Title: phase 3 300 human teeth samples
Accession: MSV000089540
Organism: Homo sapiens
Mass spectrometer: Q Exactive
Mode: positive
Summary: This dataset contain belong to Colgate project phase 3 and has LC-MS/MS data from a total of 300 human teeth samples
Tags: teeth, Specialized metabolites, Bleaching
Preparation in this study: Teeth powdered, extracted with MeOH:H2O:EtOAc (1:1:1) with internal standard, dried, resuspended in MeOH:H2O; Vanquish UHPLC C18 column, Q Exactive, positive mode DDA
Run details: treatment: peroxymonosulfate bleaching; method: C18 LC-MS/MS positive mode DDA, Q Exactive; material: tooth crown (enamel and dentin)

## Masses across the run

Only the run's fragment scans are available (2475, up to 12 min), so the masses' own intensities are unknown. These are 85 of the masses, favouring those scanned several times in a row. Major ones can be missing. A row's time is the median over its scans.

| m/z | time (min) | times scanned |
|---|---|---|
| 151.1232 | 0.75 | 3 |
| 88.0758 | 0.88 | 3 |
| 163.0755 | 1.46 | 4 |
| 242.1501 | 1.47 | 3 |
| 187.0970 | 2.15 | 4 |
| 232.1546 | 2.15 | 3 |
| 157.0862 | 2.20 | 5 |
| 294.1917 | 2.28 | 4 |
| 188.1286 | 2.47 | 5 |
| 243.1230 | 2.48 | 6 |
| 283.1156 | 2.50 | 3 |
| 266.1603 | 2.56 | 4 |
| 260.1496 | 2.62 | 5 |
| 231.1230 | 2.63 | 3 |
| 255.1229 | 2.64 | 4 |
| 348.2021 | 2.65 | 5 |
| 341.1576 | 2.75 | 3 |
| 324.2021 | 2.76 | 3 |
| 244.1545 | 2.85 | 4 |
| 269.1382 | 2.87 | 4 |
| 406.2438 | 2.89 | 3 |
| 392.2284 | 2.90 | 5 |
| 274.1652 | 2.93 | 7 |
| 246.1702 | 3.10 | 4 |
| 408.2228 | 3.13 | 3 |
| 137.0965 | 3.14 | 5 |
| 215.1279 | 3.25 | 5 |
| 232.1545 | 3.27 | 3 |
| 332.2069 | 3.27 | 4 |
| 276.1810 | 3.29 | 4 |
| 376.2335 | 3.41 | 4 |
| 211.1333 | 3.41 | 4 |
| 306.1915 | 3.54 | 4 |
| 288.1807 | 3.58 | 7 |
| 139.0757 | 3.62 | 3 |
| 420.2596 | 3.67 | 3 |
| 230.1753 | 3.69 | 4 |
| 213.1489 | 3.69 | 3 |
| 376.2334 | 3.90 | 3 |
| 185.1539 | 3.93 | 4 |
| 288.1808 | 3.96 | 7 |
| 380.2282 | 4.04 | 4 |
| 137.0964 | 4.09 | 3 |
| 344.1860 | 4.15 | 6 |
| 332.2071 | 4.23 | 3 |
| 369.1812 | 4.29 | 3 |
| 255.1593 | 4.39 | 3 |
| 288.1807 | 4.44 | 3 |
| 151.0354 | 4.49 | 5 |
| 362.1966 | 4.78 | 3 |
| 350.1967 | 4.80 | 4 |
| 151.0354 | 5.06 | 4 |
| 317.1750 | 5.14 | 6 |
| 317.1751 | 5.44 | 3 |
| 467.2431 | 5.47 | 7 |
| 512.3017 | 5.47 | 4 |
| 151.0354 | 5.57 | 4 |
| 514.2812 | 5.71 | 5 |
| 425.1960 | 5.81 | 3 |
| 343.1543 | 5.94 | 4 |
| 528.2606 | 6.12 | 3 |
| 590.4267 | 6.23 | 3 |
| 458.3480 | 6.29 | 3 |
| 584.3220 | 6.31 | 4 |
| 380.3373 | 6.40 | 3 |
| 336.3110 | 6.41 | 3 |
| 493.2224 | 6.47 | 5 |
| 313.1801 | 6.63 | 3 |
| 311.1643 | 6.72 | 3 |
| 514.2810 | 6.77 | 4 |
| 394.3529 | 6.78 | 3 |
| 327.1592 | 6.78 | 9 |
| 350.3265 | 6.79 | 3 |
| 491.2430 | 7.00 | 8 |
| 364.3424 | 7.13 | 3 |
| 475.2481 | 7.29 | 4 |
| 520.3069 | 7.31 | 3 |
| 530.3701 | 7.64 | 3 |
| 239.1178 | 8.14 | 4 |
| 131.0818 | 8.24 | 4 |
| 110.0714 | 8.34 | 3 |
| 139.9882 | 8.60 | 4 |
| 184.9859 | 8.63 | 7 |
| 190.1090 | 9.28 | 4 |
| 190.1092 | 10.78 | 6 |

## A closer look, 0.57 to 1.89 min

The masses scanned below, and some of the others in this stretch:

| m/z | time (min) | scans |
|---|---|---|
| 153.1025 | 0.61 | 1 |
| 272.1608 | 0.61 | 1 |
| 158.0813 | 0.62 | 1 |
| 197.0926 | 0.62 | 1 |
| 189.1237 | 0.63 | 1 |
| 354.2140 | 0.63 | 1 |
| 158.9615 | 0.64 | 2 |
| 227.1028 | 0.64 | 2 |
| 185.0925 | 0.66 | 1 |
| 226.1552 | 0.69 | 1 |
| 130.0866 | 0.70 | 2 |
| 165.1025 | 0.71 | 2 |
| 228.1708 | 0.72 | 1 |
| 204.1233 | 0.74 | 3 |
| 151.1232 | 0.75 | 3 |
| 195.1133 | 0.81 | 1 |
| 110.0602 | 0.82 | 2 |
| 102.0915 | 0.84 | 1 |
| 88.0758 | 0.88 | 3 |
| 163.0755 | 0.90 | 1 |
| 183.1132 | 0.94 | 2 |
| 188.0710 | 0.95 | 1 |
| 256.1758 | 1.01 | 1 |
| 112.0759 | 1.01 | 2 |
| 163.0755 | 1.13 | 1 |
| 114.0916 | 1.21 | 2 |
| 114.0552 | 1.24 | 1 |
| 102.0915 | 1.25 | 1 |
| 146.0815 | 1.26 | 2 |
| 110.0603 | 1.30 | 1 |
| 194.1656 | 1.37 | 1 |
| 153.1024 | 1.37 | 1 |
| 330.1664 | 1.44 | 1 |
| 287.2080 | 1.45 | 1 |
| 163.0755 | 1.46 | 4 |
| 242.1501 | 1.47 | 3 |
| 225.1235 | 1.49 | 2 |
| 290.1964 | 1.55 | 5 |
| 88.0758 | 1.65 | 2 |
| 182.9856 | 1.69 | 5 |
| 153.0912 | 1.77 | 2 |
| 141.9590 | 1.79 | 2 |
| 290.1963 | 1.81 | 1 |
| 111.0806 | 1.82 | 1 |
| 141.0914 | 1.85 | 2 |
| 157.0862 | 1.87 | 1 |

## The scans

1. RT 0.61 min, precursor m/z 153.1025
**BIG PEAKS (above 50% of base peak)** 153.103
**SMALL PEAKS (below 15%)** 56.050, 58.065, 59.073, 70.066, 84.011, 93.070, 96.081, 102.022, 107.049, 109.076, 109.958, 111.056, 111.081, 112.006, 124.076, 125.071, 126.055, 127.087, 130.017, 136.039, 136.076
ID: Composition C8H13N2O+; not identified further. Confidence 0.96.
Annotated peaks:
56.050 = C3H6N+ (loss of C5H7NO)
58.065 = C3H8N+ (loss of C5H5NO)
70.066 = C4H8N+ (loss of C4H5NO)
93.070 = C7H9+ (loss of CH4N2O)
96.081 = C6H10N+ (loss of C2H3NO)
107.049 = C7H7O+ (loss of CH6N2)
109.076 = C6H9N2+ (loss of C2H4O)
111.056 = C5H7N2O+ (loss of C3H6)
111.081 = C7H11O+ (loss of CH2N2)
124.076 = C7H10NO+ (loss of CH3N)
125.071 = C6H9N2O+ (loss of C2H4)
127.087 = C6H11N2O+ (loss of C2H2)
136.076 = C8H10NO+ (loss of NH3)
153.103 = C8H13N2O+ precursor

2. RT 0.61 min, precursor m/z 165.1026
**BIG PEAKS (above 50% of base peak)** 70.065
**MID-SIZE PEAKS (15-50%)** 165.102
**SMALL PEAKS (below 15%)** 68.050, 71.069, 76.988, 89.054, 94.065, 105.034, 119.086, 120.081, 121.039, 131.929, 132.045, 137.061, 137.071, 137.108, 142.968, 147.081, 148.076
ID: Composition C9H13N2O+; not identified further. Confidence 1.00.
Annotated peaks:
68.050 = C4H6N+ (loss of C5H7NO)
70.065 = C4H8N+ (loss of C5H5NO)
105.034 = C7H5O+ (loss of C2H8N2)
120.081 = C8H10N+ (loss of CH3NO)
165.102 = C9H13N2O+ precursor
Chance of each structure for C9H12N2O [M+H]+:
2-(1H-pyrrol-2-yl)pyrrolidine-1-carbaldehyde, O=CN1CCCC1c1ccc[nH]1 0.21
pyrrolidin-2-yl(1H-pyrrol-2-yl)methanone, O=C(c1ccc[nH]1)C1CCCN1 0.11
other 0.68

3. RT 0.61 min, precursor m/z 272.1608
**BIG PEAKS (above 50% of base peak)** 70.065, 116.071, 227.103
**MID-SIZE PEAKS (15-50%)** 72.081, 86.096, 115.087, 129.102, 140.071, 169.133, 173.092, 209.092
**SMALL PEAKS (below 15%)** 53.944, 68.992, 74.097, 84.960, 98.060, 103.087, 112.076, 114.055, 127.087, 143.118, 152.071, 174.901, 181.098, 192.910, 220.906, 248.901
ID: C12H22N3O4+; most likely C12H21N3O4 as [M+H]+. No structure assigned. Confidence 0.98.
Annotated peaks:
70.065 = C4H8N+
72.081 = C4H10N+
74.097 = C4H12N+ (loss of C8H10N2O4)
86.096 = C5H12N+ (loss of C7H10N2O4)
98.060 = C5H8NO+ (loss of C7H14N2O3)
103.087 = C4H11N2O+ (loss of C8H11NO3)
112.076 = C6H10NO+ (loss of C6H12N2O3)
114.055 = C5H8NO2+ (loss of C7H14N2O2)
115.087 = C5H11N2O+ (loss of C7H11NO3)
116.071 = C5H10NO2+ (loss of C7H12N2O2)
127.087 = C6H11N2O+ (loss of C6H11NO3)
129.102 = C6H13N2O+ (loss of C6H9NO3)
140.071 = C7H10NO2+ (loss of C5H12N2O2)
143.118 = C7H15N2O+ (loss of C5H7NO3)
152.071 = C8H10NO2+ (loss of C4H12N2O2)
169.133 = C9H17N2O+ (loss of C3H5NO3)
173.092 = C7H13N2O3+ (loss of C5H9NO)
181.098 = C9H13N2O2+ (loss of C3H9NO2)
209.092 = C10H13N2O3+
227.103 = C10H15N2O4+ (loss of C2H7N)

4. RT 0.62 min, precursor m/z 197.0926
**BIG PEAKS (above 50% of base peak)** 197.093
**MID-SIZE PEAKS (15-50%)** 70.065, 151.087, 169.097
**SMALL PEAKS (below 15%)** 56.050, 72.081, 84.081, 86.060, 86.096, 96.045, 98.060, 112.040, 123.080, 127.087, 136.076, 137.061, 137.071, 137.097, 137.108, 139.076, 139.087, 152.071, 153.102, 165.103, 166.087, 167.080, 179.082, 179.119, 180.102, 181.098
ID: Composition C9H13N2O3+; not identified further. Confidence 0.99.
Annotated peaks:
56.050 = C3H6N+ (loss of C6H7NO3)
70.065 = C4H8N+ (loss of C5H5NO3)
72.081 = C4H10N+ (loss of C5H3NO3)
84.081 = C5H10N+ (loss of C4H3NO3)
86.060 = C4H8NO+ (loss of C5H5NO2)
96.045 = C5H6NO+ (loss of C4H7NO2)
98.060 = C5H8NO+ (loss of C4H5NO2)
112.040 = C5H6NO2+ (loss of C4H7NO)
127.087 = C6H11N2O+ (loss of C3H2O2)
136.076 = C8H10NO+ (loss of CH3NO2)
137.061 = C8H9O2+ (loss of CH4N2O)
137.071 = C7H9N2O+ (loss of C2H4O2)
139.076 = C8H11O2+ (loss of CH2N2O)
139.087 = C7H11N2O+ (loss of C2H2O2)
151.087 = C8H11N2O+ (loss of CH2O2)
152.071 = C8H10NO2+ (loss of CH3NO)
153.102 = C8H13N2O+ (loss of CO2)
169.097 = C8H13N2O2+ (loss of CO)
179.082 = C9H11N2O2+ (loss of H2O)
197.093 = C9H13N2O3+ precursor

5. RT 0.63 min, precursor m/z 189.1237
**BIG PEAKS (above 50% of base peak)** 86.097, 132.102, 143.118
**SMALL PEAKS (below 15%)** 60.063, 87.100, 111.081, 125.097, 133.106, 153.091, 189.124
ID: C8H17N2O3+; most likely C8H16N2O3 as [M+H]+. No structure assigned. Confidence 0.97. Class: Carboxylic acids and derivatives.
Annotated peaks:
86.097 = C5H12N+ (loss of C3H5NO3)
111.081 = C7H11O+ (loss of CH6N2O2)
132.102 = C6H14NO2+ (loss of C2H3NO)
143.118 = C7H15N2O+ (loss of CH2O2)
189.124 = C8H17N2O3+ precursor
Chance of each structure for C8H16N2O3 [M+H]+:
Gly-Ile, CCC(C)C(NC(=O)CN)C(=O)O 0.15
Gly-Leu, CC(C)CC(NC(=O)CN)C(=O)O 0.12
other 0.73

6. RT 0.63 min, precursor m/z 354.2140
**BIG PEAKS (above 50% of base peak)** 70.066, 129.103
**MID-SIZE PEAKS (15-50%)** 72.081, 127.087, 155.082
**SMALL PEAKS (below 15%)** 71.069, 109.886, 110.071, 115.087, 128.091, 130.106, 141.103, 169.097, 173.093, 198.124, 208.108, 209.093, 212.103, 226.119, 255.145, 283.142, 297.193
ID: C16H28N5O4+; most likely C16H27N5O4 as [M+H]+. No structure assigned. Confidence 0.96.
Annotated peaks:
70.066 = C4H8N+
72.081 = C4H10N+
115.087 = C5H11N2O+
127.087 = C6H11N2O+
129.103 = C6H13N2O+
141.103 = C7H13N2O+
155.082 = C7H11N2O2+ (loss of C9H17N3O2)
169.097 = C8H13N2O2+ (loss of C8H15N3O2)
198.124 = C9H16N3O2+ (loss of C7H12N2O2)
208.108 = C10H14N3O2+ (loss of C6H14N2O2)
212.103 = C9H14N3O3+ (loss of C7H14N2O)
226.119 = C10H16N3O3+ (loss of C6H12N2O)
255.145 = C11H19N4O3+ (loss of C5H9NO)
283.142 = C12H19N4O4+ (loss of C4H9N)
Chance of each structure for C16H27N5O4 [M+H]+:
CC(NC(=O)C1CCCN1C(=O)CN)C(=O)NCC(=O)N1CCCC1 (in silico) 0.09
CNC(=O)C1CCCN1C(=O)C(C)NC(=O)C1CCCN1C(=O)CN (in silico) 0.03
other 0.88

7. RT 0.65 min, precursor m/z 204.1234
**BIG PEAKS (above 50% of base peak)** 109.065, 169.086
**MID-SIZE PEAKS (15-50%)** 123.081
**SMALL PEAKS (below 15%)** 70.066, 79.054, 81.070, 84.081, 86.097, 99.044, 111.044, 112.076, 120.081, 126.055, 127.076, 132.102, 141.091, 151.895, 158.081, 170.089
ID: Composition C9H18NO4+; not identified further. Confidence 1.00. Class: Lactones.
Annotated peaks:
81.070 = C6H9+ (loss of C3H9NO4)
109.065 = C7H9O+
111.044 = C6H7O2+
127.076 = C7H11O2+ (loss of C2H7NO2)
141.091 = C8H13O2+ (loss of CH5NO2)
158.081 = C7H12NO3+ (loss of C2H6O)
169.086 = C9H13O3+ (loss of H2O + NH3)

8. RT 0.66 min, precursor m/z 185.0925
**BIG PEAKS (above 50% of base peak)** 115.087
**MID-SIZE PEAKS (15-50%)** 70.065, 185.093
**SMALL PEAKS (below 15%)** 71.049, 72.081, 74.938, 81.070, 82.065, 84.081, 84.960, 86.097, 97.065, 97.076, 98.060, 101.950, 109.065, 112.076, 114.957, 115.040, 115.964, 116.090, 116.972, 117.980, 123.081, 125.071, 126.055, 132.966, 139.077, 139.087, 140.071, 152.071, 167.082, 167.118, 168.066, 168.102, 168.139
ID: Composition C8H13N2O3+; not identified further. Confidence 0.99.
Annotated peaks:
70.065 = C4H8N+ (loss of C4H5NO3)
84.081 = C5H10N+ (loss of C3H3NO3)
109.065 = C7H9O+ (loss of CH4N2O2)
112.076 = C6H10NO+ (loss of C2H3NO2)
115.087 = C5H11N2O+ (loss of C3H2O2)
125.071 = C6H9N2O+ (loss of C2H4O2)
139.087 = C7H11N2O+ (loss of CH2O2)
140.071 = C7H10NO2+ (loss of CH3NO)
185.093 = C8H13N2O3+ precursor

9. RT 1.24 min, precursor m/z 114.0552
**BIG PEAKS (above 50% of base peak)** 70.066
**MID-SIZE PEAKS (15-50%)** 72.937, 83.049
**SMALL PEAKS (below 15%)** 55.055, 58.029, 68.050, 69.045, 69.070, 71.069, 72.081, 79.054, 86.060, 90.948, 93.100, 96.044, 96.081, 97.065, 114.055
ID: C5H8NO2+; most likely C5H7NO2 as [M+H]+. No structure assigned. Confidence 0.96.
Annotated peaks:
55.055 = C4H7+ (loss of CHNO2)
70.066 = C4H8N+ (loss of CO2)
86.060 = C4H8NO+ (loss of CO)
114.055 = C5H8NO2+ precursor

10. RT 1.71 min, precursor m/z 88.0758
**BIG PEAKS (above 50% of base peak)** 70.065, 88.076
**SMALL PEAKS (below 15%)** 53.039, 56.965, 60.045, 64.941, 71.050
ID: C4H10NO+; most likely C4H9NO as [M+H]+. No structure assigned. A better scan would help confirm this. Confidence 0.89.
Annotated peaks:
53.039 = C4H5+ (loss of H2O + NH3)
70.065 = C4H8N+ (loss of H2O)
71.050 = C4H7O+ (loss of NH3)
88.076 = C4H10NO+ precursor
Chance of each structure for C4H9NO [M+H]+:
3-iminobutan-2-ol, CC(=N)C(C)O 0.12
4-iminobutan-2-ol, CC(O)CC=N 0.07
4-iminobutan-1-ol, N=CCCCO 0.05
other 0.76

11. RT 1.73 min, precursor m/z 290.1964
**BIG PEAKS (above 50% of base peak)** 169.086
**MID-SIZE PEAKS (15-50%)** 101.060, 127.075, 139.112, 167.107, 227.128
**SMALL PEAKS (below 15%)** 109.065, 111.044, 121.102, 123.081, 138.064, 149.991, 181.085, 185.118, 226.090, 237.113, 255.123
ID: Best ion formula, uncertain: C14H28NO5+. Confidence 0.55.
Annotated peaks:
101.060 = C5H9O2+ (loss of C9H19NO3)
109.065 = C7H9O+
111.044 = C6H7O2+
121.102 = C9H13+
127.075 = C7H11O2+ (loss of C7H17NO3)
139.112 = C9H15O+ (loss of C5H13NO4)
185.118 = C10H17O3+ (loss of C4H11NO2)
227.128 = C12H19O4+

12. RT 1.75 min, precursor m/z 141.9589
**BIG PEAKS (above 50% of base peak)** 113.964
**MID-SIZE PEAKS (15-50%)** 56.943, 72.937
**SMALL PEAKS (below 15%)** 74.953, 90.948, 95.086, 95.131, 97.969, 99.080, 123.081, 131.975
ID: Probably not a sample metabolite as such: iron adduct ion, FeC3H4NO2+. Confidence 0.97.

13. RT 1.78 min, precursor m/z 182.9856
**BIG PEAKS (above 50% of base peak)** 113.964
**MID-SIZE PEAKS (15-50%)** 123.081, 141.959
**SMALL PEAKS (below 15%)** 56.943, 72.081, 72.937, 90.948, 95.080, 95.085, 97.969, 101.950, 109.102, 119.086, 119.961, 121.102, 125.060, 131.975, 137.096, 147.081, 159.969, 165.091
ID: Likely inorganic or metal-containing ion. Confidence 0.80.

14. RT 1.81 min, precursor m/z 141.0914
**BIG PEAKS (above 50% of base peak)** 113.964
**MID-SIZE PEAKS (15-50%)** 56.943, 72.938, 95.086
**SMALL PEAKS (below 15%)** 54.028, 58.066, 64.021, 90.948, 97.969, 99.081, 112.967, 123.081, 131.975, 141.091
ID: C8H13O2+; most likely C8H12O2 as [M+H]+. No structure assigned. Much of the strong signal is not assigned to this ion.

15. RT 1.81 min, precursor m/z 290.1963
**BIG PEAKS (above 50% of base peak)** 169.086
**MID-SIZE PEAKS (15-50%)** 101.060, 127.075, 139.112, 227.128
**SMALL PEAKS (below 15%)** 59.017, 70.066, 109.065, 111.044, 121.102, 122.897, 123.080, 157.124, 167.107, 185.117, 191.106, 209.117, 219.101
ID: Best ion formula, uncertain: C14H28NO5+. Confidence 0.55.
Annotated peaks:
101.060 = C5H9O2+ (loss of C9H19NO3)
109.065 = C7H9O+
111.044 = C6H7O2+
121.102 = C9H13+
127.075 = C7H11O2+ (loss of C7H17NO3)
139.112 = C9H15O+ (loss of C5H13NO4)
185.117 = C10H17O3+ (loss of C4H11NO2)
209.117 = C12H17O3+
227.128 = C12H19O4+

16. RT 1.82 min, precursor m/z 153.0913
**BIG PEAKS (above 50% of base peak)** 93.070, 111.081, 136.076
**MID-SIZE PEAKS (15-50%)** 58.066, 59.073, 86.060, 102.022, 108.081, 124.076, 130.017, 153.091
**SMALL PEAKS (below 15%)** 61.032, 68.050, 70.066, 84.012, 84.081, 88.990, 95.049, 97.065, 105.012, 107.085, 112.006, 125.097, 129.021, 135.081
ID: Best ion formula, uncertain: C9H13O2+. A better scan would help confirm this.

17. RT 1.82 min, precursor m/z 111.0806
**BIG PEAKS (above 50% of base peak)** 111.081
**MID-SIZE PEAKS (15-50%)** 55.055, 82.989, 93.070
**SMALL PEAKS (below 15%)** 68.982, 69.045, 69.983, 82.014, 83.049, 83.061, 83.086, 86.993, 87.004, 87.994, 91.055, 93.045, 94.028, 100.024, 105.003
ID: Best ion formula, uncertain: C7H11O+.

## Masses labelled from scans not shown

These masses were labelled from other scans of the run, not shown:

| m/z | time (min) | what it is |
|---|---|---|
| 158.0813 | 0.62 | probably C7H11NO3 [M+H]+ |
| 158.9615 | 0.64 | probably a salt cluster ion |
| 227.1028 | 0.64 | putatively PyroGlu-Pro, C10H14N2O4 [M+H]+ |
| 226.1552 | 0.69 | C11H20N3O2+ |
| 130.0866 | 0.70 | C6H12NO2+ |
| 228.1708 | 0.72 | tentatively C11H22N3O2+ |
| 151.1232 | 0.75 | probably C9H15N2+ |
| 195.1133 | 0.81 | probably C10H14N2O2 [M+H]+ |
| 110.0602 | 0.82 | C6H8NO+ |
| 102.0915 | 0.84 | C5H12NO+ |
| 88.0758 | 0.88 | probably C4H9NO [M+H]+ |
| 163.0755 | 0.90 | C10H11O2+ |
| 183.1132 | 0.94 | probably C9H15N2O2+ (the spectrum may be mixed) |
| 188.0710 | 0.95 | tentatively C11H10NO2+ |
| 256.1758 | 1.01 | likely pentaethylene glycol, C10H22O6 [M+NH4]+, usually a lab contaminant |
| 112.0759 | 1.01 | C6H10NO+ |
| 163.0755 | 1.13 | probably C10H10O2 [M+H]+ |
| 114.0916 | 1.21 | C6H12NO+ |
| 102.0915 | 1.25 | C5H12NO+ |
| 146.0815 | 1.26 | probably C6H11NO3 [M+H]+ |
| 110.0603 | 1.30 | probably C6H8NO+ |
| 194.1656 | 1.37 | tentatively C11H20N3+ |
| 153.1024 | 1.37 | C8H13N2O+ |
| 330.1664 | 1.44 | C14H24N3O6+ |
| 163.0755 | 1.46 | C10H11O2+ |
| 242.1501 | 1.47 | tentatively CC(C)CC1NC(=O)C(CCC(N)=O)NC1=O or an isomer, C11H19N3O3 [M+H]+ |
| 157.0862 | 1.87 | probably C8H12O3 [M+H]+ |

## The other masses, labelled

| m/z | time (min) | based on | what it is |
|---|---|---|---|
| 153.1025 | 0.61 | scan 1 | C8H13N2O+ |
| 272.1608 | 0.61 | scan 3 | probably C12H21N3O4 [M+H]+ |
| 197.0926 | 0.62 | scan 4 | C9H13N2O3+ |
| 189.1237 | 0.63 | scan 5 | probably C8H16N2O3 [M+H]+ |
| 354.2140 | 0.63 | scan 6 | probably C16H27N5O4 [M+H]+ |
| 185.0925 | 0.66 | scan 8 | C8H13N2O3+ |
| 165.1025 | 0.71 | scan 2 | C9H13N2O+ |
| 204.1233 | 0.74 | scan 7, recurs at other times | C9H18NO4+ (perhaps background, or a peak's tail) |
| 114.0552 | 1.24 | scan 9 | probably C5H7NO2 [M+H]+ |
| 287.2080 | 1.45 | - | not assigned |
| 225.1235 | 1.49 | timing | probably [M+H-NH3]+ of the molecule that gives 242.1501 (tentatively CC(C)CC1NC(=O)C(CCC(N)=O)NC1=O or an isomer) |
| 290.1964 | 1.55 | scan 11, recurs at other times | tentatively C14H28NO5+ (perhaps background, or a peak's tail) |
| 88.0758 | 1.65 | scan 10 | probably C4H9NO [M+H]+ |
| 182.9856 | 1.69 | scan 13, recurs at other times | probably an inorganic or metal-containing ion (perhaps background, or a peak's tail) |
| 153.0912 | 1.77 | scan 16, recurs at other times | tentatively C9H13O2+ (perhaps background, or a peak's tail) |
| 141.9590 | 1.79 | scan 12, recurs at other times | probably an iron adduct ion (perhaps background, or a peak's tail) |
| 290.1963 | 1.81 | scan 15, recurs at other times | tentatively C14H28NO5+ (perhaps background, or a peak's tail) |
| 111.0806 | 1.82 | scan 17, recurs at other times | tentatively C7H11O+ (perhaps background, or a peak's tail) |
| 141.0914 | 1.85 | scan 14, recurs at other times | probably C8H12O2 [M+H]+ (the spectrum may be mixed) (perhaps background, or a peak's tail) |

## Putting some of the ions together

- At 1.47 min, 2 masses probably come from one molecule, tentatively CC(C)CC1NC(=O)C(CCC(N)=O)NC1=O or an isomer (C11H19N3O3): 242.1501 [M+H]+ and 225.1235 [M+H-NH3]+.